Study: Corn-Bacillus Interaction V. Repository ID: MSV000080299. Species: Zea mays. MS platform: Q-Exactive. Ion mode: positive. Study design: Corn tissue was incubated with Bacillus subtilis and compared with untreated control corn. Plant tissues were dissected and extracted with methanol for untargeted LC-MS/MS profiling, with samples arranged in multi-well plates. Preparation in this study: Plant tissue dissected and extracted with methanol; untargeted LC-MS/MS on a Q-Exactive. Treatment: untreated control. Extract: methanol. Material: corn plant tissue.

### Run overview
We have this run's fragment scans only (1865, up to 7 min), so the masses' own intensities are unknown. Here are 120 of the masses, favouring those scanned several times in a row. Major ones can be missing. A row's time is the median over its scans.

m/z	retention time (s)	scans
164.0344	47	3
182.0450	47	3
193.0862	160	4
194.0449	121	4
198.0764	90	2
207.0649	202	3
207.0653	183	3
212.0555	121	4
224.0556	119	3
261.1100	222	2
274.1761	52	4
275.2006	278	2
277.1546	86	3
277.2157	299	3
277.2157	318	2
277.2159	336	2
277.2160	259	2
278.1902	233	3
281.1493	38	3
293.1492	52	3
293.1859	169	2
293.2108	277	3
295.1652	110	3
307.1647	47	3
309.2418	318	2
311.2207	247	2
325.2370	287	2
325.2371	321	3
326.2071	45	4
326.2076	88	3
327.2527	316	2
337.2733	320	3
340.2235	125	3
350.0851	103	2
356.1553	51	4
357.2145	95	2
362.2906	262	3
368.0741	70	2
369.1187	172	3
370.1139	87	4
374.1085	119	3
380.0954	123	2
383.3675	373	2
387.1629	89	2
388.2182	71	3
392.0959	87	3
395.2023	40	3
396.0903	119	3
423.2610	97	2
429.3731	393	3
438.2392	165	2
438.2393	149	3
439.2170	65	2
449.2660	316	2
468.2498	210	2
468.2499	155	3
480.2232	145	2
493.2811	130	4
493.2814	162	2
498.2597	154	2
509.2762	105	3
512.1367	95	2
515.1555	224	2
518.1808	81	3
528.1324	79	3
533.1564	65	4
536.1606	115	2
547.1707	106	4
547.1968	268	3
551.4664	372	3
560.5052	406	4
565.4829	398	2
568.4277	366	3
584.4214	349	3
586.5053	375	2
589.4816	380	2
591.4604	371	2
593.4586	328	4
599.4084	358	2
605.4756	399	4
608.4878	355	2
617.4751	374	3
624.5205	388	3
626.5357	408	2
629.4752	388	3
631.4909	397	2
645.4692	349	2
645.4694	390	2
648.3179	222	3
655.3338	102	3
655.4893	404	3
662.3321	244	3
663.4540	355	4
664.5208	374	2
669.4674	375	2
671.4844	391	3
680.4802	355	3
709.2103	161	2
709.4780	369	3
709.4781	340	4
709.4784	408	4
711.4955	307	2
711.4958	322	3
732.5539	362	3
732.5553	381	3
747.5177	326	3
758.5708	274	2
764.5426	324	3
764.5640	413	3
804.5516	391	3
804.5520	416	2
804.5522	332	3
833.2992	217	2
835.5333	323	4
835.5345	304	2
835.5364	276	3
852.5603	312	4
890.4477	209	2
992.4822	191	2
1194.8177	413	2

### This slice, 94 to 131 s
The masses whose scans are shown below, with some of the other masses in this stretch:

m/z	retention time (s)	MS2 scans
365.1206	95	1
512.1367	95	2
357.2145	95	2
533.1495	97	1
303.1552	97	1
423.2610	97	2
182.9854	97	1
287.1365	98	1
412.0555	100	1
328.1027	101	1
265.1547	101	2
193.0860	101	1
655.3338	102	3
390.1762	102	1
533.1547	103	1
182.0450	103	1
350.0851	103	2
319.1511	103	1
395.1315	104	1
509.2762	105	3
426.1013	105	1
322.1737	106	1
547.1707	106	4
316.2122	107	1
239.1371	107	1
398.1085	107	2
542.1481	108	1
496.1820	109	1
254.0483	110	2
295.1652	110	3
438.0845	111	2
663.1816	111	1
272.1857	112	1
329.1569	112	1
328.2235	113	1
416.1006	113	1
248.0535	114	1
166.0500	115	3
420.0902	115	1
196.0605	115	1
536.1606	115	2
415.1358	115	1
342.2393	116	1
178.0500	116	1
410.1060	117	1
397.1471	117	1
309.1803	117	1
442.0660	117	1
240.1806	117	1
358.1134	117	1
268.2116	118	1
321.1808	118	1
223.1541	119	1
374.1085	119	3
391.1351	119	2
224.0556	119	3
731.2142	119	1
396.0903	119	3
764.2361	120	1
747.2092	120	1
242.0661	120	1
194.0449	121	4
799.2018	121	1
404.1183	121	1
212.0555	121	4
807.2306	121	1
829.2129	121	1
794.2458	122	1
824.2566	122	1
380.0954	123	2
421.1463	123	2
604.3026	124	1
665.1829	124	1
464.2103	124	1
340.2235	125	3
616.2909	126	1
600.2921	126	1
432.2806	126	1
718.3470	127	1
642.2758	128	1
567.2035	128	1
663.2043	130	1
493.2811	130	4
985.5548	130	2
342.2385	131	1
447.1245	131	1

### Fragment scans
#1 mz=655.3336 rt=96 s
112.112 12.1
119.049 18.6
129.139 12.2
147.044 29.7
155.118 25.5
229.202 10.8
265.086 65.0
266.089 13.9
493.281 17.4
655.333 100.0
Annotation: Ion C34H47N4O9+, likely [M+H]+ of C34H46N4O9; structure open. (p = 0.77).
Annotated peaks: 655.333: C34H47N4O9+ (precursor) | 493.281: C28H37N4O4+ loss of C6H10O5 | 265.086: C17H13O3+ | 229.202: C11H25N4O+ | 155.118: C8H15N2O+ | 147.044: C9H7O2+ | 129.139: C7H17N2+ | 119.049: C8H7O+ | 112.112: C7H14N+

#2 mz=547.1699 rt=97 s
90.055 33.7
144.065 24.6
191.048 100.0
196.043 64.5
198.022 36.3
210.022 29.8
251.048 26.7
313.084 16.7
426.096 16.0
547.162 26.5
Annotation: Tentative composition C21H31N4O11S+. (p = 0.63).
Annotated peaks: 426.096: C17H20N3O8S+ loss of C4H11NO3 | 313.084: C13H17N2O5S+ | 210.022: C9H8NO3S+ | 198.022: C8H8NO3S+ | 196.043: C9H10NO2S+ | 144.065: C6H10NO3+ | 90.055: C3H8NO2+

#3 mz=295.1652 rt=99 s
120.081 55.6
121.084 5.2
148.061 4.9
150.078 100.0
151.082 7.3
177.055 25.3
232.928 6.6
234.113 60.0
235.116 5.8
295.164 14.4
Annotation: Composition C15H23N2O4+; not identified further. This scan alone may not settle the call. (p = 0.97).
Annotated peaks: 295.164: C15H23N2O4+ (precursor) | 234.113: C13H16NO3+ loss of C2H7NO | 177.055: C10H9O3+ loss of C5H14N2O | 148.061: C5H10NO4+ loss of C10H13N | 120.081: C8H10N+ loss of C7H13NO4

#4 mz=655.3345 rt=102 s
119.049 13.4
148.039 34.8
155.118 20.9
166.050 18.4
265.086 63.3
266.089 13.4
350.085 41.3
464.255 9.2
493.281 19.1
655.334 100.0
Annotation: Ion C34H47N4O9+, likely [M+H]+ of C34H46N4O9; structure open. (p = 0.85).
Annotated peaks: 655.334: C34H47N4O9+ (precursor) | 493.281: C28H37N4O4+ loss of C6H10O5 | 464.255: C27H34N3O4+ loss of C7H13NO5 | 265.086: C17H13O3+ | 166.050: C8H8NO3+ | 155.118: C8H15N2O+ | 148.039: C8H6NO2+ | 119.049: C8H7O+

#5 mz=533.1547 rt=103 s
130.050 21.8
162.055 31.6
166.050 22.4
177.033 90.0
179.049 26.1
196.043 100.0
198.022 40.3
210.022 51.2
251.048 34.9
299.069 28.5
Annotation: Ion C20H29N4O11S+, likely [M+H]+ of C20H28N4O11S; structure open. (p = 0.80).
Annotated peaks: 299.069: C12H15N2O5S+ | 210.022: C9H8NO3S+ | 198.022: C8H8NO3S+ | 196.043: C9H10NO2S+ | 166.050: C8H8NO3+ | 162.055: C9H8NO2+ | 130.050: C5H8NO3+

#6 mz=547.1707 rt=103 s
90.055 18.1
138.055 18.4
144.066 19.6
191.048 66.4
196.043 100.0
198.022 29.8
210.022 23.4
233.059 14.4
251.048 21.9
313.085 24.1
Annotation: Tentative composition C21H31N4O11S+. (p = 0.63).
Annotated peaks: 313.085: C13H17N2O5S+ | 210.022: C9H8NO3S+ | 198.022: C8H8NO3S+ | 196.043: C9H10NO2S+ | 144.066: C6H10NO3+ | 138.055: C7H8NO2+ | 90.055: C3H8NO2+

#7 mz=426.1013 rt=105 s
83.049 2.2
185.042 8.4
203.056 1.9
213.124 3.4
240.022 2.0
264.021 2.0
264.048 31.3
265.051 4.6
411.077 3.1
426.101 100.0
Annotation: Ion C16H21NNaO11+, likely [M+Na]+ of C16H21NO11; structure open. (p = 0.79).
Possible structures for C16H21NO11 [M+Na]+ (probability): COc1ccc2c(c1OC)OC(OC1OC(CO)C(O)C(O)C1O)C(=O)N2O (0.12) | none of these (0.88)
Annotated peaks: 426.101: C16H21NNaO11+ (precursor) | 264.048: C10H11NNaO6+ loss of C6H10O5 | 203.056: C8H11O6+ | 185.042: C6H10NaO5+ | 83.049: C5H7O+

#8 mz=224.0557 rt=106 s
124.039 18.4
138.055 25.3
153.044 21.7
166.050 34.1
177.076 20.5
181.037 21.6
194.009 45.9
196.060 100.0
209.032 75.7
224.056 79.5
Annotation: Ion C10H10NO5+, likely [M+H]+ of C10H9NO5; structure open. (p = 0.80).
Annotated peaks: 224.056: C10H10NO5+ (precursor) | 209.032: C9H7NO5+• | 196.060: C9H10NO4+ loss of CO | 181.037: C8H7NO4+• | 166.050: C8H8NO3+ loss of C2H2O2 | 138.055: C7H8NO2+ loss of C3H2O3 | 124.039: C6H6NO2+ loss of C4H4O3

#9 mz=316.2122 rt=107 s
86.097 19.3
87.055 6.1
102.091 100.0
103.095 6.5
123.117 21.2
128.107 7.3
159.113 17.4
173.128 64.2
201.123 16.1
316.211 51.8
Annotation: Tentative composition C16H30NO5+. This scan alone may not settle the call. (p = 0.86).
Annotated peaks: 316.211: C16H30NO5+ (precursor) | 128.107: C7H14NO+ loss of C9H16O4 | 123.117: C9H15+ loss of C7H15NO5 | 102.091: C5H12NO+ | 86.097: C5H12N+

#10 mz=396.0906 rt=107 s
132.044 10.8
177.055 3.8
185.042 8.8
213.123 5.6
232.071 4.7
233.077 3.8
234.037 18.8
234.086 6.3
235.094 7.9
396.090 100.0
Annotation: Ion C15H19NNaO10+, likely [M+Na]+ of C15H19NO10; structure open. (p = 0.76).
Possible structures for C15H19NO10 [M+Na]+ (probability): DIMBOA + O-Hex, COc1ccc2c(c1)OC(OC1OC(CO)C(O)C(O)C1O)C(=O)N2O (0.26) | none of these (0.74)
Annotated peaks: 396.090: C15H19NNaO10+ (precursor) | 235.094: C11H16NaO4+ loss of C4H3NO6 | 234.086: C11H15NaO4+• | 234.037: C9H9NNaO5+ loss of C6H10O5 | 232.071: C11H13NaO4+• | 185.042: C6H10NaO5+ | 177.055: C10H9O3+ | 132.044: C8H6NO+

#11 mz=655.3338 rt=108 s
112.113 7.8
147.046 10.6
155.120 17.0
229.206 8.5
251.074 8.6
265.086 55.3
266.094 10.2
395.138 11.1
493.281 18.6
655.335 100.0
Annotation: Ion C34H47N4O9+, likely [M+H]+ of C34H46N4O9; structure open. (p = 0.85).
Annotated peaks: 655.335: C34H47N4O9+ (precursor) | 493.281: C28H37N4O4+ loss of C6H10O5 | 395.138: C22H21NO6+• | 265.086: C17H13O3+

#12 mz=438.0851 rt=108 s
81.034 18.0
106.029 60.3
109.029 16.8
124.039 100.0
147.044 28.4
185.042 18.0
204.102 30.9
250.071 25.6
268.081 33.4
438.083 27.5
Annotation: Ranked ion formulas (unconfirmed): C19H20NO9S+ 0.63. If C19H20NO9S+: peaks explained: 268.081 C12H14NO6+, 250.071 C12H12NO5+, 204.102 C12H14NO2+, 185.042 C12H9S+, 147.044 C9H7O2+, 109.029 C6H5O2+, 81.034 C5H5O+.

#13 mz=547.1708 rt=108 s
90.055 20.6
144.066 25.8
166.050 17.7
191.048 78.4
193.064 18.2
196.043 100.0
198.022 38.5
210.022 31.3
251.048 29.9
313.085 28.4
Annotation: Tentative composition C21H31N4O11S+. (p = 0.63).
Annotated peaks: 313.085: C13H17N2O5S+ | 210.022: C9H8NO3S+ | 198.022: C8H8NO3S+ | 196.043: C9H10NO2S+ | 166.050: C8H8NO3+ | 144.066: C6H10NO3+ | 90.055: C3H8NO2+

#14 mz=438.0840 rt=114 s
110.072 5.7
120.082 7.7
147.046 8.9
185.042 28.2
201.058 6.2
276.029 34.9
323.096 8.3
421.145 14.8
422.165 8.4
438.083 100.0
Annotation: No confident match or formula.

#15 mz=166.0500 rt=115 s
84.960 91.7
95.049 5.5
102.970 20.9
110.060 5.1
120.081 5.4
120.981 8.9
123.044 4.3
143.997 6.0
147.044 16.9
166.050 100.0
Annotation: Composition C8H8NO3+; not identified further. May be an in-source fragment. Much of the strong signal is not assigned to this ion.

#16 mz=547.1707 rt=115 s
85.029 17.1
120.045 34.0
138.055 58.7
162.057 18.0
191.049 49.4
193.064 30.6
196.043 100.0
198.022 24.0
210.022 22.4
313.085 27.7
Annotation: Tentative composition C21H31N4O11S+. (p = 0.63).
Annotated peaks: 313.085: C13H17N2O5S+ | 210.022: C9H8NO3S+ | 198.022: C8H8NO3S+ | 196.043: C9H10NO2S+ | 162.057: C6H12NO2S+ | 138.055: C7H8NO2+ | 120.045: C7H6NO+ | 85.029: C4H5O2+

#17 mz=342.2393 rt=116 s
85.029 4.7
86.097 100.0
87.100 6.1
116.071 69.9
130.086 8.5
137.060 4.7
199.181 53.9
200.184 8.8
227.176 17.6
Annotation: Tentatively Ile-Ile-Pro, CCC(C)C(N)C(=O)NC(C(=O)N1CCCC1C(=O)O)C(C)CC or a related isomer (C17H31N3O4, [M+H]+). (p = 0.52).
Possible structures for C17H31N3O4 [M+H]+ (probability): Ile-Ile-Pro, CCC(C)C(N)C(=O)NC(C(=O)N1CCCC1C(=O)O)C(C)CC (0.25) | Ile-Leu-Pro, CCC(C)C(N)C(=O)NC(CC(C)C)C(=O)N1CCCC1C(=O)O (0.08) | Leu-Ile-Pro, CCC(C)C(NC(=O)C(N)CC(C)C)C(=O)N1CCCC1C(=O)O (0.05) | Leu-Leu-Pro, CC(C)CC(N)C(=O)NC(CC(C)C)C(=O)N1CCCC1C(=O)O (0.05) | none of these (0.57)
Annotated peaks: 227.176: C12H23N2O2+ loss of C5H9NO2 | 199.181: C11H23N2O+ loss of C6H9NO3 | 137.060: C8H9O2+ | 130.086: C6H12NO2+ | 116.071: C5H10NO2+ | 86.097: C5H12N+ | 85.029: C4H5O2+

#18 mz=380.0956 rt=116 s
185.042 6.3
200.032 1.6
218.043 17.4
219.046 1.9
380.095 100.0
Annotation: [M+Na]+ of C15H19NO9; probably HMBOA + O-Hex, COc1ccc2c(c1)OC(OC1OC(CO)C(O)C(O)C1O)C(=O)N2 or a near isomer. (p = 0.70).
Annotated peaks: 380.095: C15H19NNaO9+ (precursor) | 218.043: C9H9NNaO4+ loss of C6H10O5 | 200.032: C9H7NNaO3+ loss of C6H12O6 | 185.042: C6H10NaO5+ loss of C9H9NO4

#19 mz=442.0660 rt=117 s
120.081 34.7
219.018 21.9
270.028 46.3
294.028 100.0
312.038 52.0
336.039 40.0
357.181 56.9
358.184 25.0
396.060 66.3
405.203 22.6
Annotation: Neutral losses: CH2O2 to 396.060. Fragments with one fitting formula: 120.081 C8H10N+. Possible markers: 120.081 (phenylalanine immonium).

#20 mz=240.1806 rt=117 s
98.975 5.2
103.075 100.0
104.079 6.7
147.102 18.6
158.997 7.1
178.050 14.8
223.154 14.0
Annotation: Tetraglyme, COCCOCCOCCOCCOC; C10H22O5, [M+NH4]+. No standard was run. (p = 0.95).
Possible structures for C10H22O5 [M+NH4]+ (probability): Tetraglyme, COCCOCCOCCOCCOC (0.95) | none of these (0.05)
Annotated peaks: 223.154: C10H23O5+ loss of NH3 | 147.102: C7H15O3+ (*CCOCCOCCOC) | 103.075: C5H11O2+ (*CCOCCOC)

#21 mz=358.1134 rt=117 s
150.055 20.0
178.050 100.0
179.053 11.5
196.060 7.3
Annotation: [M+H]+ of C15H19NO9; probably HMBOA + O-Hex, COc1ccc2c(c1)OC(OC1OC(CO)C(O)C(O)C1O)C(=O)N2 or a near isomer. (p = 0.75).
Annotated peaks: 196.060: C9H10NO4+ loss of C6H10O5 | 178.050: C9H8NO3+ loss of C6H12O6 | 150.055: C8H8NO2+

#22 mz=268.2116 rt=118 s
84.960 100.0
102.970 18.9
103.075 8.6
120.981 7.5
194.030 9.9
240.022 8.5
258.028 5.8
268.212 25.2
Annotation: Tentative composition C12H30NO5+. This scan alone may not settle the call. Much of the strong signal is not assigned to this ion.

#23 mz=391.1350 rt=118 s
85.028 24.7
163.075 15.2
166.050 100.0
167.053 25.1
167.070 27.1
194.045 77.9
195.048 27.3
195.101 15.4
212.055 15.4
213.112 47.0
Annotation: Appears at about the same time as scan 10, and together they fit one molecule, C15H19NO10, as [M+Na]+ there and [M+NH4]+ here. [M+NH4]+ of C15H19NO10; probably DIMBOA + O-Hex, COc1ccc2c(c1)OC(OC1OC(CO)C(O)C(O)C1O)C(=O)N2O or a near isomer. (p = 0.85).
Annotated peaks: 213.112: C11H17O4+ loss of C4H6N2O6 | 212.055: C9H10NO5+ loss of C6H13NO5 | 195.101: C11H15O3+ loss of C4H8N2O7 | 194.045: C9H8NO4+ loss of C6H15NO6 | 167.070: C9H11O3+ | 166.050: C8H8NO3+ | 163.075: C10H11O2+ | 85.028: C4H5O2+

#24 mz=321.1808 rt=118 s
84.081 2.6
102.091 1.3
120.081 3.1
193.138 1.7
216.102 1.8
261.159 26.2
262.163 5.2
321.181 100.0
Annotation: Neutral losses: C2H4O2 to 261.159. Ranked ion formulas (unconfirmed): C17H25N2O4+ 0.68. If C17H25N2O4+: fragments: 261.159 C15H21N2O2+, 216.102 C13H14NO2+, 120.081 C8H10N+, 102.091 C5H12NO+, 84.081 C5H10N+.

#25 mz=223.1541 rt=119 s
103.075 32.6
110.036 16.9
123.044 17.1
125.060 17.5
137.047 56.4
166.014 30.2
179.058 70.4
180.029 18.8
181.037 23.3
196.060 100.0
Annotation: Elutes with scan 20, and the two masses fit one molecule, C10H22O5, as [M+NH4]+ there and [M+H]+ here. That would make the ion C10H23O5+.

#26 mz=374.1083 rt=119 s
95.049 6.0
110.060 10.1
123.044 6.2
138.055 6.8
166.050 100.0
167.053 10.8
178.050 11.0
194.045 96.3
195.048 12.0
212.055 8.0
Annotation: Comes out with scan 23, and the two masses fit one molecule, C15H19NO10, as [M+NH4]+ there and [M+H]+ here. C15H19NO10, [M+H]+: DIMBOA + O-Hex or an isomer (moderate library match). COc1ccc2c(c1)OC(OC1OC(CO)C(O)C(O)C1O)C(=O)N2O.
Annotated peaks: 212.055: C9H10NO5+ loss of C6H10O5 | 194.045: C9H8NO4+ loss of C6H12O6 | 178.050: C9H8NO3+ loss of C6H12O7 | 166.050: C8H8NO3+ | 138.055: C7H8NO2+ | 110.060: C6H8NO+ | 95.049: C6H7O+

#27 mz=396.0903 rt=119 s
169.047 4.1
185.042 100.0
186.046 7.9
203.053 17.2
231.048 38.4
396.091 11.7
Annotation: Elutes with scan 23, and the two masses fit one molecule, C15H19NO10, as [M+NH4]+ there and [M+Na]+ here. [M+Na]+ of C15H19NO10; probably DIMBOA + O-Hex, COc1ccc2c(c1)OC(OC1OC(CO)C(O)C(O)C1O)C(=O)N2O or a near isomer. (p = 0.86).
Annotated peaks: 396.091: C15H19NNaO10+ (precursor) | 231.048: C7H12NaO7+ loss of C8H7NO3 | 203.053: C6H12NaO6+ loss of C9H7NO4 | 185.042: C6H10NaO5+ | 169.047: C6H10NaO4+

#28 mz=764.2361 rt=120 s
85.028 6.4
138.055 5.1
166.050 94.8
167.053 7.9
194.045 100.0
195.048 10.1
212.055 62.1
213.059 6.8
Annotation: Comes out with scan 23, and together they fit one molecule, C15H19NO10, as [M+NH4]+ there and [2M+NH4]+ here. That would make the ion C30H42N3O20+.
Annotated peaks: 212.055: C9H10NO5+ | 194.045: C9H8NO4+ | 166.050: C8H8NO3+ | 138.055: C7H8NO2+ | 85.028: C4H5O2+

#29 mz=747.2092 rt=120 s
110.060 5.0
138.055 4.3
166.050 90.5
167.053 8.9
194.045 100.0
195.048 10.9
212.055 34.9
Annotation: Comes out with scan 23, and the two masses fit one molecule, C15H19NO10, as [M+NH4]+ there and [2M+H]+ here. That would make the ion C30H39N2O20+.
Annotated peaks: 212.055: C9H10NO5+ | 194.045: C9H8NO4+ | 166.050: C8H8NO3+ | 138.055: C7H8NO2+ | 110.060: C6H8NO+

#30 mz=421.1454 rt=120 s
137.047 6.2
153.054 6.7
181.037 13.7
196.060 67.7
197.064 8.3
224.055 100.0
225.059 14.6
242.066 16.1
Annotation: [M+NH4]+ of C16H21NO11; probably COc1ccc2c(c1OC)OC(OC1OC(CO)C(O)C(O)C1O)C(=O)N2O or a near isomer. (p = 0.72). Class: Organooxygen compounds.
Annotated peaks: 242.066: C10H12NO6+ loss of C6H13NO5 | 224.055: C10H10NO5+ loss of C6H15NO6 | 196.060: C9H10NO4+ | 181.037: C8H7NO4+• | 153.054: C8H9O3+

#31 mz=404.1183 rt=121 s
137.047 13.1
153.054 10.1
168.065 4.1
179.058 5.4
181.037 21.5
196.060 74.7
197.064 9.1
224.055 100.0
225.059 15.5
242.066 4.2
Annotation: Elutes with scan 30, and together they fit one molecule, C16H21NO11, as [M+NH4]+ there and [M+H]+ here. Tentatively COc1ccc2c(c1OC)OC(OC1OC(CO)C(O)C(O)C1O)C(=O)N2O or a related isomer (C16H21NO11, [M+H]+). (p = 0.58).
Annotated peaks: 242.066: C10H12NO6+ loss of C6H10O5 | 224.055: C10H10NO5+ loss of C6H12O6 | 196.060: C9H10NO4+ | 181.037: C8H7NO4+• | 168.065: C8H10NO3+ | 153.054: C8H9O3+ | 137.047: C7H7NO2+•

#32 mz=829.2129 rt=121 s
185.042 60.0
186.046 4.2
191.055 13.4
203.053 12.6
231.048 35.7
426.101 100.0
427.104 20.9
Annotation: Elutes with scan 30, and the two masses fit one molecule, C16H21NO11, as [M+NH4]+ there and [2M+Na]+ here. That would make the ion C32H42N2NaO22+.
Annotated peaks: 426.101: C16H21NNaO11+ | 231.048: C7H12NaO7+ | 203.053: C6H12NaO6+ | 191.055: C7H11O6+ | 185.042: C6H10NaO5+

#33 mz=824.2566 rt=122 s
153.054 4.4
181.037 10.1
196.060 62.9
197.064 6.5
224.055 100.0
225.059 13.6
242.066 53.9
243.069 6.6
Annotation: Comes out with scan 30, and the two masses fit one molecule, C16H21NO11, as [M+NH4]+ there and [2M+NH4]+ here. The ion is then C32H46N3O22+.
Annotated peaks: 242.066: C10H12NO6+ | 224.055: C10H10NO5+ | 196.060: C9H10NO4+ | 181.037: C8H7NO4+• | 153.054: C8H9O3+

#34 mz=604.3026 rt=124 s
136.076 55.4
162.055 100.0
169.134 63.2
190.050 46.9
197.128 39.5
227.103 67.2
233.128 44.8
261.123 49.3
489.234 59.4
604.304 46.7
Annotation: Fragments with one fitting formula: 169.134 C9H17N2O+, 136.076 C8H10NO+. Possible markers: 136.076 (tyrosine immonium).

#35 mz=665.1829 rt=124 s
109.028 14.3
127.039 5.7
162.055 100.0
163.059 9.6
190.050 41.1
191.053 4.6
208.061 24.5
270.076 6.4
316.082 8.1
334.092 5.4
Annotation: Fragments with one fitting formula: 127.039 C6H7O3+, 109.028 C6H5O2+.

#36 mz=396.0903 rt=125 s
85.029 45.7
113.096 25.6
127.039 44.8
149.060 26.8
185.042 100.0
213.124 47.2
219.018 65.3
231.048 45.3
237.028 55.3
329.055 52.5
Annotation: Comes out with scan 23, and the two masses fit one molecule, C15H19NO10, as [M+NH4]+ there and [M+Na]+ here. Tentatively DIMBOA + O-Hex, COc1ccc2c(c1)OC(OC1OC(CO)C(O)C(O)C1O)C(=O)N2O or a related isomer (C15H19NO10, [M+Na]+). This scan alone may not settle the call. (p = 0.61).
Annotated peaks: 237.028: C10H7NO6+• | 231.048: C7H12NaO7+ loss of C8H7NO3 | 185.042: C6H10NaO5+ | 149.060: C9H9O2+ | 127.039: C6H7O3+ | 113.096: C7H13O+ | 85.029: C4H5O2+

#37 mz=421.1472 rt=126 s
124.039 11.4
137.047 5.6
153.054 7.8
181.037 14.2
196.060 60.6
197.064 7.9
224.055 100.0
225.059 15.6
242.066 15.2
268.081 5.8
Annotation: [M+NH4]+ of C16H21NO11; probably COc1ccc2c(c1OC)OC(OC1OC(CO)C(O)C(O)C1O)C(=O)N2O or a near isomer. (p = 0.71).
Annotated peaks: 268.081: C12H14NO6+ loss of C4H11NO5 | 242.066: C10H12NO6+ loss of C6H13NO5 | 224.055: C10H10NO5+ loss of C6H15NO6 | 196.060: C9H10NO4+ | 181.037: C8H7NO4+• | 153.054: C8H9O3+ | 124.039: C6H6NO2+

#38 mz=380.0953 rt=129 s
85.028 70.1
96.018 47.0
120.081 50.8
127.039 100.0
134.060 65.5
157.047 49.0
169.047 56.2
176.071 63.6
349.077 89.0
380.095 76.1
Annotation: Ion C15H19NNaO9+, likely [M+Na]+ of C15H19NO9; structure open. (p = 0.76).
Possible structures for C15H19NO9 [M+Na]+ (probability): CON1C(=O)C(OC2OC(CO)C(O)C(O)C2O)Oc2ccccc21 (0.44) | COc1ccc2c(c1)OC(C1(O)COC(CO)C(O)C1O)C(=O)N2O (0.03) | none of these (0.53)
Annotated peaks: 380.095: C15H19NNaO9+ (precursor) | 349.077: C14H16NNaO8+• | 176.071: C10H10NO2+ | 169.047: C6H10NaO4+ | 157.047: C5H10NaO4+ | 134.060: C8H8NO+ | 127.039: C6H7O3+ | 120.081: C8H10N+ | 85.028: C4H5O2+

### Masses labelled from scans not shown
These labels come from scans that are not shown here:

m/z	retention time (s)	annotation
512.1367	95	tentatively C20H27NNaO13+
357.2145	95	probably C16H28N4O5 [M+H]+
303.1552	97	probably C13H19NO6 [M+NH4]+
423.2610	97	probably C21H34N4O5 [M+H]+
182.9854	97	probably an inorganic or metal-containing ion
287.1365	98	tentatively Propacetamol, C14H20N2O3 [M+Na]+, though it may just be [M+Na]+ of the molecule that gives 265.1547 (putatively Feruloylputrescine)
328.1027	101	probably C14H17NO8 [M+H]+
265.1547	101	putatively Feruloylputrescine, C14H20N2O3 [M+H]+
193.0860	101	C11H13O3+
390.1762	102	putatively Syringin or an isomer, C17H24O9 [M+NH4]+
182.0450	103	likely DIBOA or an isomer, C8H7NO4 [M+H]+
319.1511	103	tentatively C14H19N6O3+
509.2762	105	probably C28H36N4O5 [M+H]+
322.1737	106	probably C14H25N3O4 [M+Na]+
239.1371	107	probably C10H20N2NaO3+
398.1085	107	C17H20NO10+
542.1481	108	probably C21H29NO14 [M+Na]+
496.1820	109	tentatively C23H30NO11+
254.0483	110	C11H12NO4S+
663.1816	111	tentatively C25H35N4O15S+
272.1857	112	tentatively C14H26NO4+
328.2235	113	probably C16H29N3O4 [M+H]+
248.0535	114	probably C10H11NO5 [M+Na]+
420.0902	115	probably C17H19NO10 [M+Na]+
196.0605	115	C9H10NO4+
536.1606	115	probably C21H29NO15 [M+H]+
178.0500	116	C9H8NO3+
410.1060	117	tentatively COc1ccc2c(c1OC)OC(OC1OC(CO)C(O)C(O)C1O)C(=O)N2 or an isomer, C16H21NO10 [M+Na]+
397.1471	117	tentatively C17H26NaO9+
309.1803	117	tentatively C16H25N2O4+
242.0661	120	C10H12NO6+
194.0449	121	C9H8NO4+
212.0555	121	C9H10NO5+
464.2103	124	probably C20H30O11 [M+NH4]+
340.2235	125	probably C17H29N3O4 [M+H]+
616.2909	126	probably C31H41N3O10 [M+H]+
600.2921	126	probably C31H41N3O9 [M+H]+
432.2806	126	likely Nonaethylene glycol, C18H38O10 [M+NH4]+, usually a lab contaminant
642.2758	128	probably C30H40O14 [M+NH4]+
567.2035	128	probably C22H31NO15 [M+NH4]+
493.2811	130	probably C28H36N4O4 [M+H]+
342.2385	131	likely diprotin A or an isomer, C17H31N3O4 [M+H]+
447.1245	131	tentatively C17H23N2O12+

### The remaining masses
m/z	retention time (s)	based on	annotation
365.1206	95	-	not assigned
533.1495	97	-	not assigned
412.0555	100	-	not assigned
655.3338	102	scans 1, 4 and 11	probably C34H46N4O9 [M+H]+
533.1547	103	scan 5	probably C20H28N4O11S [M+H]+
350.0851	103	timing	probably [M+Na]+ of the molecule that gives 328.1027 (C14H17NO8)
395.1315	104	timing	probably [M+Na]+ of the molecule that gives 390.1762 (putatively Syringin or an isomer)
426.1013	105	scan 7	probably C16H21NO11 [M+Na]+
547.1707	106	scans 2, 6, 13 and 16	tentatively C21H31N4O11S+
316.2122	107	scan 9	tentatively C16H30NO5+
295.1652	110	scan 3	probably C15H23N2O4+
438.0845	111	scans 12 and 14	not assigned
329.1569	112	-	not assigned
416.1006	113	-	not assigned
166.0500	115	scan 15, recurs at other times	probably C8H8NO3+ (the spectrum may be mixed) (perhaps background, or a peak's tail)
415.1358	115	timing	probably [M+NH4]+ of the molecule that gives 420.0902 (C17H19NO10)
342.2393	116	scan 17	tentatively Ile-Ile-Pro or an isomer, C17H31N3O4 [M+H]+
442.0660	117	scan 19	not assigned
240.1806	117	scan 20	Tetraglyme, C10H22O5 [M+NH4]+, usually a lab contaminant
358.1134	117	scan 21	likely HMBOA + O-Hex or an isomer, C15H19NO9 [M+H]+
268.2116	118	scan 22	tentatively C12H30NO5+ (the spectrum may be mixed)
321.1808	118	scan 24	not assigned
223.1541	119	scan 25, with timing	probably [M+H]+ of the molecule that gives 240.1806 (Tetraglyme), usually a lab contaminant
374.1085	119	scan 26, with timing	probably [M+H]+ of the molecule that gives 391.1351 (likely DIMBOA + O-Hex or an isomer)
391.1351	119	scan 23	likely DIMBOA + O-Hex or an isomer, C15H19NO10 [M+NH4]+
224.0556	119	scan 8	probably C10H9NO5 [M+H]+
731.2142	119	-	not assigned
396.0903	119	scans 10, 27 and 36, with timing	probably [M+Na]+ of the molecule that gives 391.1351 (likely DIMBOA + O-Hex or an isomer)
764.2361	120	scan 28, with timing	probably [2M+NH4]+ of the molecule that gives 391.1351 (likely DIMBOA + O-Hex or an isomer)
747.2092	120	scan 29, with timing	probably [2M+H]+ of the molecule that gives 391.1351 (likely DIMBOA + O-Hex or an isomer)
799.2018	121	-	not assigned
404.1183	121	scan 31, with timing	probably [M+H]+ of the molecule that gives 421.1463 (C16H21NO11)
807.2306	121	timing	probably [2M+H]+ of the molecule that gives 421.1463 (C16H21NO11)
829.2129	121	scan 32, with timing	probably [2M+Na]+ of the molecule that gives 421.1463 (C16H21NO11)
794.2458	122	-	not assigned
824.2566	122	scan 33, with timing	probably [2M+NH4]+ of the molecule that gives 421.1463 (C16H21NO11)
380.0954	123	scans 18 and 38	likely HMBOA + O-Hex or an isomer, C15H19NO9 [M+Na]+
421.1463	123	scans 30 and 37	likely COc1ccc2c(c1OC)OC(OC1OC(CO)C(O)C(O)C1O)C(=O)N2O or an isomer, C16H21NO11 [M+NH4]+
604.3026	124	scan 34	not assigned
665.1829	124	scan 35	not assigned
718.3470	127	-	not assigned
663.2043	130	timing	probably [M+K]+ of the molecule that gives 642.2758 (C30H40O14)
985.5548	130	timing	probably [2M+H]+ of the molecule that gives 493.2811 (C28H36N4O4)

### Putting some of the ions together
- At 101 s, 2 masses probably come from one molecule, C14H17NO8: 328.1027 [M+H]+ and 350.0851 [M+Na]+.
- At 102 s, 2 masses probably come from one molecule, putatively Syringin or an isomer (C17H24O9): 390.1762 [M+NH4]+ and 395.1315 [M+Na]+.
- At 115 s, 2 masses probably come from one molecule, C17H19NO10: 420.0902 [M+Na]+ and 415.1358 [M+NH4]+.
- At 117 s, 2 masses probably come from one molecule, Tetraglyme (C10H22O5), usually a lab contaminant: 240.1806 [M+NH4]+ and 223.1541 [M+H]+.
- At 119 s, 5 masses probably come from one molecule, likely DIMBOA + O-Hex or an isomer (C15H19NO10): 391.1351 [M+NH4]+, 374.1085 [M+H]+, 396.0903 [M+Na]+, 747.2092 [2M+H]+ and 764.2361 [2M+NH4]+.
- At 123 s, 5 masses probably come from one molecule, likely COc1ccc2c(c1OC)OC(OC1OC(CO)C(O)C(O)C1O)C(=O)N2O or an isomer (C16H21NO11): 421.1463 [M+NH4]+, 404.1183 [M+H]+, 807.2306 [2M+H]+, 829.2129 [2M+Na]+ and 824.2566 [2M+NH4]+.
- At 128 s, 2 masses probably come from one molecule, C30H40O14: 642.2758 [M+NH4]+ and 663.2043 [M+K]+.
- At 130 s, 2 masses probably come from one molecule, C28H36N4O4: 493.2811 [M+H]+ and 985.5548 [2M+H]+.